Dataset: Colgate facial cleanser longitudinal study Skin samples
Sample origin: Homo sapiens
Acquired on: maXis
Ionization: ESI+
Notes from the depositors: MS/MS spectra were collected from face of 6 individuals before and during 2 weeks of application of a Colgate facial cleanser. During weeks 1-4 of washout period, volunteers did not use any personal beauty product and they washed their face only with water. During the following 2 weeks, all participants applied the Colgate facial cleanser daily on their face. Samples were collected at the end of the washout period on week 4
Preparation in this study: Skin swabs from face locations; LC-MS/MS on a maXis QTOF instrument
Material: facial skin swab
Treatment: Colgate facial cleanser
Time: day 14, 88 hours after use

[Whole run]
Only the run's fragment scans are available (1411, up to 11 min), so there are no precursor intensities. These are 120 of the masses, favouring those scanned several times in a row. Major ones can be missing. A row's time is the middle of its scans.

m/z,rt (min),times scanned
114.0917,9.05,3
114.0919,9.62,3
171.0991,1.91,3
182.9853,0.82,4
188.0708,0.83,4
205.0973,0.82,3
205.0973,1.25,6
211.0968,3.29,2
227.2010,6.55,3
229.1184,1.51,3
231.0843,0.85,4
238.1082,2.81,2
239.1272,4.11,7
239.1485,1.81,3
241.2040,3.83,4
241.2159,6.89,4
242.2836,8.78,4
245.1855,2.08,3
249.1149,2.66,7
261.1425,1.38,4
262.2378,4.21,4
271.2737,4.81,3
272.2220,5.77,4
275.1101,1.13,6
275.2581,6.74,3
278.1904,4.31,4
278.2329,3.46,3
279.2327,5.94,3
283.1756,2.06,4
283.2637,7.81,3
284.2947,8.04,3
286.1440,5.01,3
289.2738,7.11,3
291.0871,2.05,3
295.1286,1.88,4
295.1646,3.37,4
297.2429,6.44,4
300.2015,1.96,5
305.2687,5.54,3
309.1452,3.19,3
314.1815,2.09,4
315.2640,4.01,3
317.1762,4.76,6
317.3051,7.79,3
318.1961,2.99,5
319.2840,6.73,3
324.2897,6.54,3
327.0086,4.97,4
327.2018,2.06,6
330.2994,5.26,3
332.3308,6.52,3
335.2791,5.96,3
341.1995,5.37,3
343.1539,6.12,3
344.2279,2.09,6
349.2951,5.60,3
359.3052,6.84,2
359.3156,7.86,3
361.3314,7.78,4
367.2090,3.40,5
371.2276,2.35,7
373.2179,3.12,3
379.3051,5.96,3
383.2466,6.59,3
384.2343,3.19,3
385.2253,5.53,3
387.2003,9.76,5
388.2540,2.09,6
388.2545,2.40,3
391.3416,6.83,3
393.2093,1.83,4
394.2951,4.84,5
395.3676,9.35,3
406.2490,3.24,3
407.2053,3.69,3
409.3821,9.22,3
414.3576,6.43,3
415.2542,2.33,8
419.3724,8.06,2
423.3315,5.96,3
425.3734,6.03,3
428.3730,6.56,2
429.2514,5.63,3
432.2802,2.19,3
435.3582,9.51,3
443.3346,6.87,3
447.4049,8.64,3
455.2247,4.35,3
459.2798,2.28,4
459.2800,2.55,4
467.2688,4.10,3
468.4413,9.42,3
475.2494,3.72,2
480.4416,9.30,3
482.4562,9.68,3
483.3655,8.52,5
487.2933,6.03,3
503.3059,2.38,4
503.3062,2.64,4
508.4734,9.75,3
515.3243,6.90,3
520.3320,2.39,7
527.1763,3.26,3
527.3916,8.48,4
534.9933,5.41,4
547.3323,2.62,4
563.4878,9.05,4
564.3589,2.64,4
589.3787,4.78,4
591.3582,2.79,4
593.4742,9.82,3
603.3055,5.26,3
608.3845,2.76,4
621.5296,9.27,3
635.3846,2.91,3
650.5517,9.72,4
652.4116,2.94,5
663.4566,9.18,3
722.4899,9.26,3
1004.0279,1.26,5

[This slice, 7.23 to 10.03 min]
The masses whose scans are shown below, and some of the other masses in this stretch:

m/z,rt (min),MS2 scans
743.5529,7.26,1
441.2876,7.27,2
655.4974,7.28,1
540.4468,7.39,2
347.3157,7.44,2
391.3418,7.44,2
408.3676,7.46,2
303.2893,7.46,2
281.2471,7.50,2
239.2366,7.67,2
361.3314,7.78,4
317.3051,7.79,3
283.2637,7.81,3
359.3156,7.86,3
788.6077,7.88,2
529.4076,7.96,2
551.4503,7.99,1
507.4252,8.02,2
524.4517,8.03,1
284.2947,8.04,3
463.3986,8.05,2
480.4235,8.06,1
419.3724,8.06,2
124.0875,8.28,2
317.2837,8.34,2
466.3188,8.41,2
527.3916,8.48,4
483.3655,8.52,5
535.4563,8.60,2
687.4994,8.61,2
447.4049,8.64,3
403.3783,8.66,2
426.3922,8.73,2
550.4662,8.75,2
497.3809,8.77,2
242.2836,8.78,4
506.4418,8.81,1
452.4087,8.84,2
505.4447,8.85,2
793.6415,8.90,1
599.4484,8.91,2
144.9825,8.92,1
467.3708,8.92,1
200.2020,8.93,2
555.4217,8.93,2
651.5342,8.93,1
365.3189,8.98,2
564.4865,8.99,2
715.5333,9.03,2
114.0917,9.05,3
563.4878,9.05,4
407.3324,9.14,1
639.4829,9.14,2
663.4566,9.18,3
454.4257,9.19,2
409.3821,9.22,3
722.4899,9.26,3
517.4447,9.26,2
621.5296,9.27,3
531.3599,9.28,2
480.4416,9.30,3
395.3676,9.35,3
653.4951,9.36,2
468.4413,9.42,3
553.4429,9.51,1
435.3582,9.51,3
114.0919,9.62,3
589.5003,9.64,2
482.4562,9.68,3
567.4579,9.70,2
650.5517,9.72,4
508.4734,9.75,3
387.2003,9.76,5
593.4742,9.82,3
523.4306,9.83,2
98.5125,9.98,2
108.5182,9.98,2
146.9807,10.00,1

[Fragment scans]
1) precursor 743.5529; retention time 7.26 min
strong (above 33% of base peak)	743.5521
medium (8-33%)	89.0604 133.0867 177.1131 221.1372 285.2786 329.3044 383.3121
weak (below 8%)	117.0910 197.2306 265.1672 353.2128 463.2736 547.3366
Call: Ion C38H79O13+, likely [M+H]+ of C38H78O13; structure open. Likely class: Organooxygen compounds.
Candidates for C38H78O13 [M+H]+, with the chance of each: 0.46 CCCCCCCCCCCCCCOCCOCCOCCOCCOCCOCCOCCOCCOCCOCCOCCOCCO | 0.54 none of these
Annotated peaks: 89.0604 C4H9O2+ | 117.0910 C6H13O2+ | 133.0867 C6H13O3+ | 177.1131 C8H17O4+ | 221.1372 C10H21O5+ | 285.2786 C18H37O2+ | 329.3044 C20H41O3+ | 353.2128 C23H29O3+ | 383.3121 C23H43O4+ | 743.5521 precursor

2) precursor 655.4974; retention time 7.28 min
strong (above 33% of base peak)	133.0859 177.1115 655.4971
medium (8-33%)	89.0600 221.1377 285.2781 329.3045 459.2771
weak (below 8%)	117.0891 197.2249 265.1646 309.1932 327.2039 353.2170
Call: Ion C34H71O11+, likely [M+H]+ of C34H70O11; structure open.
Candidates for C34H70O11 [M+H]+, with the chance of each: 0.47 CCCCCCCCCCCCCCOCCOCCOCCOCCOCCOCCOCCOCCOCCOCCO | 0.53 none of these
Annotated peaks: 89.0600 C4H9O2+ | 133.0859 C6H13O3+ | 177.1115 C8H17O4+ | 197.2249 C14H29+ | 221.1377 C10H21O5+ | 265.1646 C12H25O6+ | 285.2781 C18H37O2+ | 329.3045 C20H41O3+ | 353.2170 C16H33O8+ | 459.2771 C20H43O11+ | 655.4971 precursor

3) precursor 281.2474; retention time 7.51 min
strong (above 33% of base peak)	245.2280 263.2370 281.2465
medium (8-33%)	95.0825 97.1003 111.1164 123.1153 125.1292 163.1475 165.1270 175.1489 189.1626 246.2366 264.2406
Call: The ion is C18H33O2+.
Annotated peaks: 97.1003 C7H13+ | 111.1164 C8H15+ | 123.1153 C9H15+ | 163.1475 C12H19+ | 165.1270 C11H17O+ | 245.2280 C18H29+ (2 H2O lost) | 263.2370 C18H31O+ (H2O lost) | 281.2465 precursor

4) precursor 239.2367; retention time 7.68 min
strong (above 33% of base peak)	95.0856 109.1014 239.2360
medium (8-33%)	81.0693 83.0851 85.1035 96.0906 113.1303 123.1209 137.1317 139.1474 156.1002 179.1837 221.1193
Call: The ion is C16H31O+. Likely class: Fatty Acyls.
Annotated peaks: 81.0693 C6H9+ | 83.0851 C6H11+ | 95.0856 C7H11+ | 109.1014 C8H13+ | 137.1317 C10H17+ | 139.1474 C10H19+ | 239.2360 precursor

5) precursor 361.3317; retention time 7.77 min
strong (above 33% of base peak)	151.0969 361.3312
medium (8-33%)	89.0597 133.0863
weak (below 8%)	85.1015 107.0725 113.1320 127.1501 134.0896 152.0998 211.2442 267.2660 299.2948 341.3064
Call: The ion is C21H45O4+.
Annotated peaks: 151.0969 C6H15O4+ | 361.3312 precursor

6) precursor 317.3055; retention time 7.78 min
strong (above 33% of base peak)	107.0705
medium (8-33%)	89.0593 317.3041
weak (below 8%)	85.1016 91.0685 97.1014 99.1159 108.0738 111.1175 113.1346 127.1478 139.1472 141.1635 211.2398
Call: Ion C19H41O3+, likely [M+H]+ of C19H40O3; structure open.
Candidates for C19H40O3 [M+H]+, with the chance of each: 0.50 2-(2-pentadecoxyethoxy)ethanol, CCCCCCCCCCCCCCCOCCOCCO | 0.04 2-[2-(3,7,11-trimethyldodecoxy)ethoxy]ethanol, CC(C)CCCC(C)CCCC(C)CCOCCOCCO | 0.46 none of these
Annotated peaks: 85.1016 C6H13+ | 107.0705 C4H11O3+ | 317.3041 precursor

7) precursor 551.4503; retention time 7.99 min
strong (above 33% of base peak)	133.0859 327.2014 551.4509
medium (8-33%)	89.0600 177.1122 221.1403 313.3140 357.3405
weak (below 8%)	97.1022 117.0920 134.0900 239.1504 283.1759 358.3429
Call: Ion C30H63O8+, likely [M+H]+ of C30H62O8; structure open.
Annotated peaks: 97.1022 C7H13+ | 117.0920 C6H13O2+ | 239.1504 C10H23O6+ | 283.1759 C12H27O7+ | 327.2014 C14H31O8+ | 551.4509 precursor

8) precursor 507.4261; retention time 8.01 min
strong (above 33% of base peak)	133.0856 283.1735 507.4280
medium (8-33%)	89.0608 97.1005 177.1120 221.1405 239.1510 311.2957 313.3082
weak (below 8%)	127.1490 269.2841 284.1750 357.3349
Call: Ion C28H59O7+, likely [M+H]+ of C28H58O7; structure open. Likely class: Organooxygen compounds.
Candidates for C28H58O7 [M+H]+, with the chance of each: 0.38 CCCCCCCCCCCCCCCCOCCOCCOCCOCCOCCOCCO | 0.62 none of these
Annotated peaks: 97.1005 C7H13+ | 127.1490 C9H19+ | 269.2841 C18H37O+ | 283.1735 C12H27O7+ | 313.3082 C20H41O2+ | 357.3349 C22H45O3+ | 507.4280 precursor

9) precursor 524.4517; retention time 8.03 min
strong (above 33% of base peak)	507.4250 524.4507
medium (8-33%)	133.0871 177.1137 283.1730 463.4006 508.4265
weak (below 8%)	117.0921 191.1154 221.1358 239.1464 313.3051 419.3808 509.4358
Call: Appears at about the same time as scan 8, and together they fit one molecule, C28H58O7, as [M+H]+ there and [M+NH4]+ here. The ion is then C28H62NO7+.
Annotated peaks: 117.0921 C6H13O2+ | 283.1730 C12H27O7+ | 463.4006 C26H55O6+ (C2H7NO lost) | 507.4250 C28H59O7+ (NH3 lost) | 524.4507 precursor

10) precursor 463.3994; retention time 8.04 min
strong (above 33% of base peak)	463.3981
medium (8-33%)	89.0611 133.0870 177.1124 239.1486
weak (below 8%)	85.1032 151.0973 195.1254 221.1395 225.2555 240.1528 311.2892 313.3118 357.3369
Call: The ion is C26H55O6+. Likely class: Organooxygen compounds.
Annotated peaks: 151.0973 C6H15O4+ | 225.2555 C16H33+ | 239.1486 C10H23O6+ | 313.3118 C20H41O2+ | 357.3369 C22H45O3+ | 463.3981 precursor

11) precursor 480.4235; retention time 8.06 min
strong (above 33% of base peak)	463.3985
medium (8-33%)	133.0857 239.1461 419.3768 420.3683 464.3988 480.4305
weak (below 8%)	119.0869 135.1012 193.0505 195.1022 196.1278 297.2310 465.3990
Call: Ion C26H58NO6+, likely [M+NH4]+ of C26H54O6; structure open. This scan alone may not settle the call.
Candidates for C26H54O6 [M+NH4]+, with the chance of each: 0.37 2-[2-[2-[2-(2-hexadecoxyethoxy)ethoxy]ethoxy]ethoxy]ethanol, CCCCCCCCCCCCCCCCOCCOCCOCCOCCOCCO | 0.63 none of these
Annotated peaks: 135.1012 C6H15O3+ | 420.3683 C23H50NO5+ (C3H8O lost) | 463.3985 C26H55O6+ (NH3 lost) | 480.4305 precursor

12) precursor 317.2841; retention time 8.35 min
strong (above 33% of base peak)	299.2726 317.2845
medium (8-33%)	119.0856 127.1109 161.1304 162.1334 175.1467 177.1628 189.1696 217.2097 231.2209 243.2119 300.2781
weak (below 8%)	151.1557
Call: The ion is C22H37O+.
Annotated peaks: 119.0856 C9H11+ | 127.1109 C8H15O+ | 175.1467 C13H19+ | 177.1628 C13H21+ | 243.2119 C18H27+ (C4H10O lost) | 299.2726 C22H35+ (H2O lost) | 317.2845 precursor

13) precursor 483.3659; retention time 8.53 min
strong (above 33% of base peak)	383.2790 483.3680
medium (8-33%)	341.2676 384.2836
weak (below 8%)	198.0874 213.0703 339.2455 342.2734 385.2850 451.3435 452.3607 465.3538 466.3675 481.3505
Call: Ion C28H51O6+; neutral C28H50O6, RDBE 4; structure open.
Annotated peaks: 341.2676 C20H37O4+ | 383.2790 C22H39O5+ | 451.3435 C27H47O5+ (CH4O lost) | 465.3538 C28H49O5+ (H2O lost) | 483.3680 precursor

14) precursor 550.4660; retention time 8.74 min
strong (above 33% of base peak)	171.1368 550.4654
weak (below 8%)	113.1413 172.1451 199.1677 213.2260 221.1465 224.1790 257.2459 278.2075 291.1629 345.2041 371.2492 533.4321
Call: Tentative composition C30H64NO7+. Another ion of the same compound would help confirm this.
Annotated peaks: 171.1368 C10H19O2+ | 199.1677 C12H23O2+ | 550.4654 precursor

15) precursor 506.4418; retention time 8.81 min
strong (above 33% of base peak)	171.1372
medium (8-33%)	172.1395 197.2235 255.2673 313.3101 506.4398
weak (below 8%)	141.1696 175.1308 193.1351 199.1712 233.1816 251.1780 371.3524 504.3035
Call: Tentative composition C28H60NO6+. Likely class: Fatty Acyls.
Annotated peaks: 171.1372 C10H19O2+ | 255.2673 C17H35O+ | 313.3101 C20H41O2+ | 506.4398 precursor

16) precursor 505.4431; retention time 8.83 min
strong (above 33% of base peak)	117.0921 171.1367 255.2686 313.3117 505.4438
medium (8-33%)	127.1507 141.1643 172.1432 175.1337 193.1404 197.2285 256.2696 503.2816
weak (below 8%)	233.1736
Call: Ion C29H61O6+, likely [M+H]+ of C29H60O6; structure open. Likely class: Organooxygen compounds. This scan alone may not settle the call.
Candidates for C29H60O6 [M+H]+, with the chance of each: 0.14 CCCCCCCCCCCCCCOCC(C)OCC(C)OCC(C)OCC(C)OCC(C)O (in silico) | 0.86 none of these
Annotated peaks: 117.0921 C6H13O2+ | 141.1643 C10H21+ | 171.1367 C10H19O2+ | 175.1337 C9H19O3+ | 233.1736 C12H25O4+ | 255.2686 C17H35O+ | 313.3117 C20H41O2+ | 505.4438 precursor

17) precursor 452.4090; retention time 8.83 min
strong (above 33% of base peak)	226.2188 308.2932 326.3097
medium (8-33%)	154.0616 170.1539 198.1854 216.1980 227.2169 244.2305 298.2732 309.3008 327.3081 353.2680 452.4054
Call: Tentative composition C28H54NO3+. This scan alone may not settle the call.

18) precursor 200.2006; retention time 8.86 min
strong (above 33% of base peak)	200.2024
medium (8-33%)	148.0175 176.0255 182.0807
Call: The ion is C12H26NO+.

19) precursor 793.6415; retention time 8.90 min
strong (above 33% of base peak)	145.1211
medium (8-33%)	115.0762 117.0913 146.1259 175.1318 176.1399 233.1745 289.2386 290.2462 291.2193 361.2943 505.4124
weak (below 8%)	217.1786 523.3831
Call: Tentative composition C44H89O11+.
Annotated peaks: 115.0762 C6H11O2+ | 117.0913 C6H13O2+ | 145.1211 C8H17O2+ | 175.1318 C9H19O3+ | 217.1786 C12H25O3+ | 233.1745 C12H25O4+ | 289.2386 C16H33O4+ | 361.2943 C20H41O5+ | 505.4124 C28H57O7+ | 523.3831 C27H55O9+

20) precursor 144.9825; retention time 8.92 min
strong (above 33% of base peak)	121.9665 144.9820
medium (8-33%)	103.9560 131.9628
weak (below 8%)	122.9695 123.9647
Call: Tentative composition C5H2N2NaS+. This scan alone may not settle the call. Much of the strong signal is not assigned to this ion.

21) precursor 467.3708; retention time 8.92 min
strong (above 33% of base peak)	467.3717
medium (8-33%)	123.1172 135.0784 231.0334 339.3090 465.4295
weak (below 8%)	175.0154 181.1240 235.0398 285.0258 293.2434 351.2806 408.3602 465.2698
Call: Tentative composition C26H52NaO5+. Another ion of the same compound would help confirm this.

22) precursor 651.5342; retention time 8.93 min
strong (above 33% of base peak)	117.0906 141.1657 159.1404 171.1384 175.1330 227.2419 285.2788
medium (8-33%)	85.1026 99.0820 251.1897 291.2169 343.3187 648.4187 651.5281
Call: Tentative composition C36H75O9+. This scan alone may not settle the call.

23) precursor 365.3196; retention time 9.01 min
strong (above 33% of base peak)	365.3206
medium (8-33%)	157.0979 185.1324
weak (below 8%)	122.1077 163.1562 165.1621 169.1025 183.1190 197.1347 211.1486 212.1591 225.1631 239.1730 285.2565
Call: Tentative composition C27H41+. This scan alone may not settle the call.

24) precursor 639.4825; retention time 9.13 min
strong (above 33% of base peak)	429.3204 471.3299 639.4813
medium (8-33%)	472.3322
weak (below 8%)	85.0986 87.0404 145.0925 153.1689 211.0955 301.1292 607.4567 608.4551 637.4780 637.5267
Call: Formula candidates: C38H63N4O4+ 0.14.

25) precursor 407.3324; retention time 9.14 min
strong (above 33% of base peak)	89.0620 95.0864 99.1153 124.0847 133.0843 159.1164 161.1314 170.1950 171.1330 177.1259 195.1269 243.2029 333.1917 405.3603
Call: Small ions: 159.1164 C12H15+, 95.0864 C7H11+.

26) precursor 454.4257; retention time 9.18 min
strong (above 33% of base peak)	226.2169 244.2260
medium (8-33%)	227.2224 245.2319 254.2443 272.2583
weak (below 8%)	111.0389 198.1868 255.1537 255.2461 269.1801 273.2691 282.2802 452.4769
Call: Ion C28H56NO3+, likely [M+H]+ of C28H55NO3; structure open. Likely class: Fatty Acyls.
Candidates for C28H55NO3 [M+H]+, with the chance of each: 0.16 CCCCCCCCCCCCCC(=O)OCCNC(=O)CCCCCCCCCCC (in silico) | 0.04 N-dodecanoyl-N-(2-hydroxyethyl)tetradecanamide, CCCCCCCCCCCCCC(=O)N(CCO)C(=O)CCCCCCCCCCC | 0.80 none of these
Annotated peaks: 226.2169 C14H28NO+ | 244.2260 C14H30NO2+ | 272.2583 C16H34NO2+

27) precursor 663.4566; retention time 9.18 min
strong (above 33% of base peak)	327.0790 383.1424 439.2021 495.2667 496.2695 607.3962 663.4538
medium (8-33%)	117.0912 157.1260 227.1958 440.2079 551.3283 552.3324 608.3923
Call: The ion is C42H64O4P+. Likely class: Organic phosphoric acids and derivatives.
Annotated peaks: 383.1424 C22H24O4P+ | 439.2021 C26H32O4P+ | 495.2667 C30H40O4P+ | 551.3283 C34H48O4P+ | 663.4538 precursor

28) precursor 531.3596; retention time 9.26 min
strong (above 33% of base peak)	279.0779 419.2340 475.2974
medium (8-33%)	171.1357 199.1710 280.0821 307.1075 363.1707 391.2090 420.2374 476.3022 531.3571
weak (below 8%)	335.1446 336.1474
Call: Ion C32H52O4P+, likely [M+H]+ of C32H51O4P; structure open.
Candidates for C32H51O4P [M+H]+, with the chance of each: 0.09 CCOP(=O)(Oc1c(C(C)(C)C)cc(C)cc1C(C)(C)C)Oc1c(C(C)(C)C)cc(C)cc1C(C)(C)C (in silico) | 0.08 bis(2,4-ditert-butyl-6-methylphenyl) ethyl phosphate, CCOP(=O)(Oc1c(C)cc(C(C)(C)C)cc1C(C)(C)C)Oc1c(C)cc(C(C)(C)C)cc1C(C)(C)C | 0.83 none of these
Annotated peaks: 307.1075 C16H20O4P+ | 363.1707 C20H28O4P+ | 419.2340 C24H36O4P+ | 475.2974 C28H44O4P+ (C4H8 lost) | 531.3571 precursor

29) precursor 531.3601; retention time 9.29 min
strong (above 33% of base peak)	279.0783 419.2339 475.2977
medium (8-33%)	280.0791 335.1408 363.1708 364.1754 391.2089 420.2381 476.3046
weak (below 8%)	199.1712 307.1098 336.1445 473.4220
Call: Ion C32H52O4P+, likely [M+H]+ of C32H51O4P; structure open.
Candidates for C32H51O4P [M+H]+, with the chance of each: 0.09 CCOP(=O)(Oc1c(C(C)(C)C)cc(C)cc1C(C)(C)C)Oc1c(C(C)(C)C)cc(C)cc1C(C)(C)C (in silico) | 0.08 bis(2,4-ditert-butyl-6-methylphenyl) ethyl phosphate, CCOP(=O)(Oc1c(C)cc(C(C)(C)C)cc1C(C)(C)C)Oc1c(C)cc(C(C)(C)C)cc1C(C)(C)C | 0.83 none of these
Annotated peaks: 307.1098 C16H20O4P+ | 335.1408 C18H24O4P+ | 363.1708 C20H28O4P+ | 419.2339 C24H36O4P+ | 475.2977 C28H44O4P+ (C4H8 lost)

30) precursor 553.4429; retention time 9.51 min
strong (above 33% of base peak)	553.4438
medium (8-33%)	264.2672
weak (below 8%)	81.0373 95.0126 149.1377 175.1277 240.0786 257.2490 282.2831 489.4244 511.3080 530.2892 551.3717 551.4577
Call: Mass differences fit CH2O2 + H2O to 489.4244. Small ions: 95.0126 C5H3O2+.

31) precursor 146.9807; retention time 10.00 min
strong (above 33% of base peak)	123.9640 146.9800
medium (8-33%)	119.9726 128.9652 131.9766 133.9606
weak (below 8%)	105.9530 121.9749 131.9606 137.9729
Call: Reads as inorganic or metal-containing ion.

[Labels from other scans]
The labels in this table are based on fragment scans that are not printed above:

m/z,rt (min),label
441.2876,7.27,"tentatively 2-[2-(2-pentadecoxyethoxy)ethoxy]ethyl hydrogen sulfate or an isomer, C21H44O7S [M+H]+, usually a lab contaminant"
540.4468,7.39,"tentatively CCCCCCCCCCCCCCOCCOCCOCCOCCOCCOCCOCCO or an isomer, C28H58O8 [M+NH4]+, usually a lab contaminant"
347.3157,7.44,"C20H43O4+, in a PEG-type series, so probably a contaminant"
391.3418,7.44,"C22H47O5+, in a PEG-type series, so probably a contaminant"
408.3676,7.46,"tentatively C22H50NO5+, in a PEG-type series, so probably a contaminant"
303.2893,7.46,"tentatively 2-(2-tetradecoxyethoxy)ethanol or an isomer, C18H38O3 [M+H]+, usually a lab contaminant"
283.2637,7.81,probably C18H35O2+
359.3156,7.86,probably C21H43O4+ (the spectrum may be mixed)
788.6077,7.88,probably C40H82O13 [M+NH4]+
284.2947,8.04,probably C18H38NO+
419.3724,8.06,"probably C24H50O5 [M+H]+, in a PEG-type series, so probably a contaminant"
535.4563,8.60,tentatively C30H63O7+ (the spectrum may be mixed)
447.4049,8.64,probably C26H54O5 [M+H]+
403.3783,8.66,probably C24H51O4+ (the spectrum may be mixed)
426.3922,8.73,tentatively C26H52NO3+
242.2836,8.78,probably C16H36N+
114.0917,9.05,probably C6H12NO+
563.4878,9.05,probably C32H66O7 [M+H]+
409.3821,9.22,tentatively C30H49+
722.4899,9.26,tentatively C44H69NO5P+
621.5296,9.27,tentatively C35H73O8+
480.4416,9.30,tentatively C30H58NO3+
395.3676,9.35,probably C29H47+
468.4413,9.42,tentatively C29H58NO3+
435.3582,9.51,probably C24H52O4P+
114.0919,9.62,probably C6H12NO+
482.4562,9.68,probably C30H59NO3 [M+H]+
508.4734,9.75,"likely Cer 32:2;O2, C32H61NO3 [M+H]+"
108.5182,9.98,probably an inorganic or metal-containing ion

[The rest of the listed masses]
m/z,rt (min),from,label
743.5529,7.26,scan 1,probably C38H78O13 [M+H]+
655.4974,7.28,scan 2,probably C34H70O11 [M+H]+
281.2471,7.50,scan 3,C18H33O2+
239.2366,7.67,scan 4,C16H31O+
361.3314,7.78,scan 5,"C21H45O4+, in a PEG-type series, so probably a contaminant"
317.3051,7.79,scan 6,"probably C19H40O3 [M+H]+, in a PEG-type series, so probably a contaminant"
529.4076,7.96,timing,"probably [M+Na]+ of the molecule that gives 507.4252 (C28H58O7), in a PEG-type series, so probably a contaminant"
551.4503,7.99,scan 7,"probably C30H62O8 [M+H]+, in a PEG-type series, so probably a contaminant"
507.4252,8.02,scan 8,"probably C28H58O7 [M+H]+, in a PEG-type series, so probably a contaminant"
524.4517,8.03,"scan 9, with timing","probably [M+NH4]+ of the molecule that gives 507.4252 (C28H58O7), in a PEG-type series, so probably a contaminant"
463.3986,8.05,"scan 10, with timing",probably [M+H]+ of the molecule that gives 480.4235 (C26H54O6)
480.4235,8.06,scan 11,probably C26H54O6 [M+NH4]+
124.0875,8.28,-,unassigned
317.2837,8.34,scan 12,C22H37O+
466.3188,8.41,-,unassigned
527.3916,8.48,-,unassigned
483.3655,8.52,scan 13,C28H51O6+
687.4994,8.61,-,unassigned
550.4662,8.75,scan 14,tentatively C30H64NO7+
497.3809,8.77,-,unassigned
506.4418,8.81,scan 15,tentatively C28H60NO6+
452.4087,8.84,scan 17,tentatively C28H54NO3+
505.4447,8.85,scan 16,probably C29H60O6 [M+H]+
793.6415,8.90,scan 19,tentatively C44H89O11+
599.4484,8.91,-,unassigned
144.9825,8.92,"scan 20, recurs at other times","tentatively C5H2N2NaS+ (the spectrum may be mixed) (perhaps background, or a peak's tail)"
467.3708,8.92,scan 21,tentatively C26H52NaO5+
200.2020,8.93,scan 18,probably C12H26NO+
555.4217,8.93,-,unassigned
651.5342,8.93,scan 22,tentatively C36H75O9+
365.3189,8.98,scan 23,tentatively C27H41+
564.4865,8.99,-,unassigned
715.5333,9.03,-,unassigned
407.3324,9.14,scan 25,unassigned
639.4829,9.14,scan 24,unassigned
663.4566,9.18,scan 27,C42H64O4P+
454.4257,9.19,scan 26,probably C28H55NO3 [M+H]+
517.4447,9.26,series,"likely an ethoxylated polymer, in a series 44.026 Da apart in neutral mass"
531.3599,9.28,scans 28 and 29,probably C32H51O4P [M+H]+
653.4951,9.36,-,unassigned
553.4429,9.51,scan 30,unassigned
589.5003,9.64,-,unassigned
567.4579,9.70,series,"likely an ethoxylated polymer, in a series 44.026 Da apart in neutral mass"
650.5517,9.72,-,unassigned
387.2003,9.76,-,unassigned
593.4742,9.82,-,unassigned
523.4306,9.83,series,"likely an ethoxylated polymer, in a series 44.026 Da apart in neutral mass"
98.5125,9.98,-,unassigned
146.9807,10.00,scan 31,probably an inorganic or metal-containing ion

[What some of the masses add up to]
- At 8.02 min, 3 masses probably come from one molecule, C28H58O7, in a PEG-type series, so probably a contaminant: 507.4252 [M+H]+, 529.4076 [M+Na]+ and 524.4517 [M+NH4]+.
- At 8.06 min, 2 masses probably come from one molecule, C26H54O6: 480.4235 [M+NH4]+ and 463.3986 [M+H]+.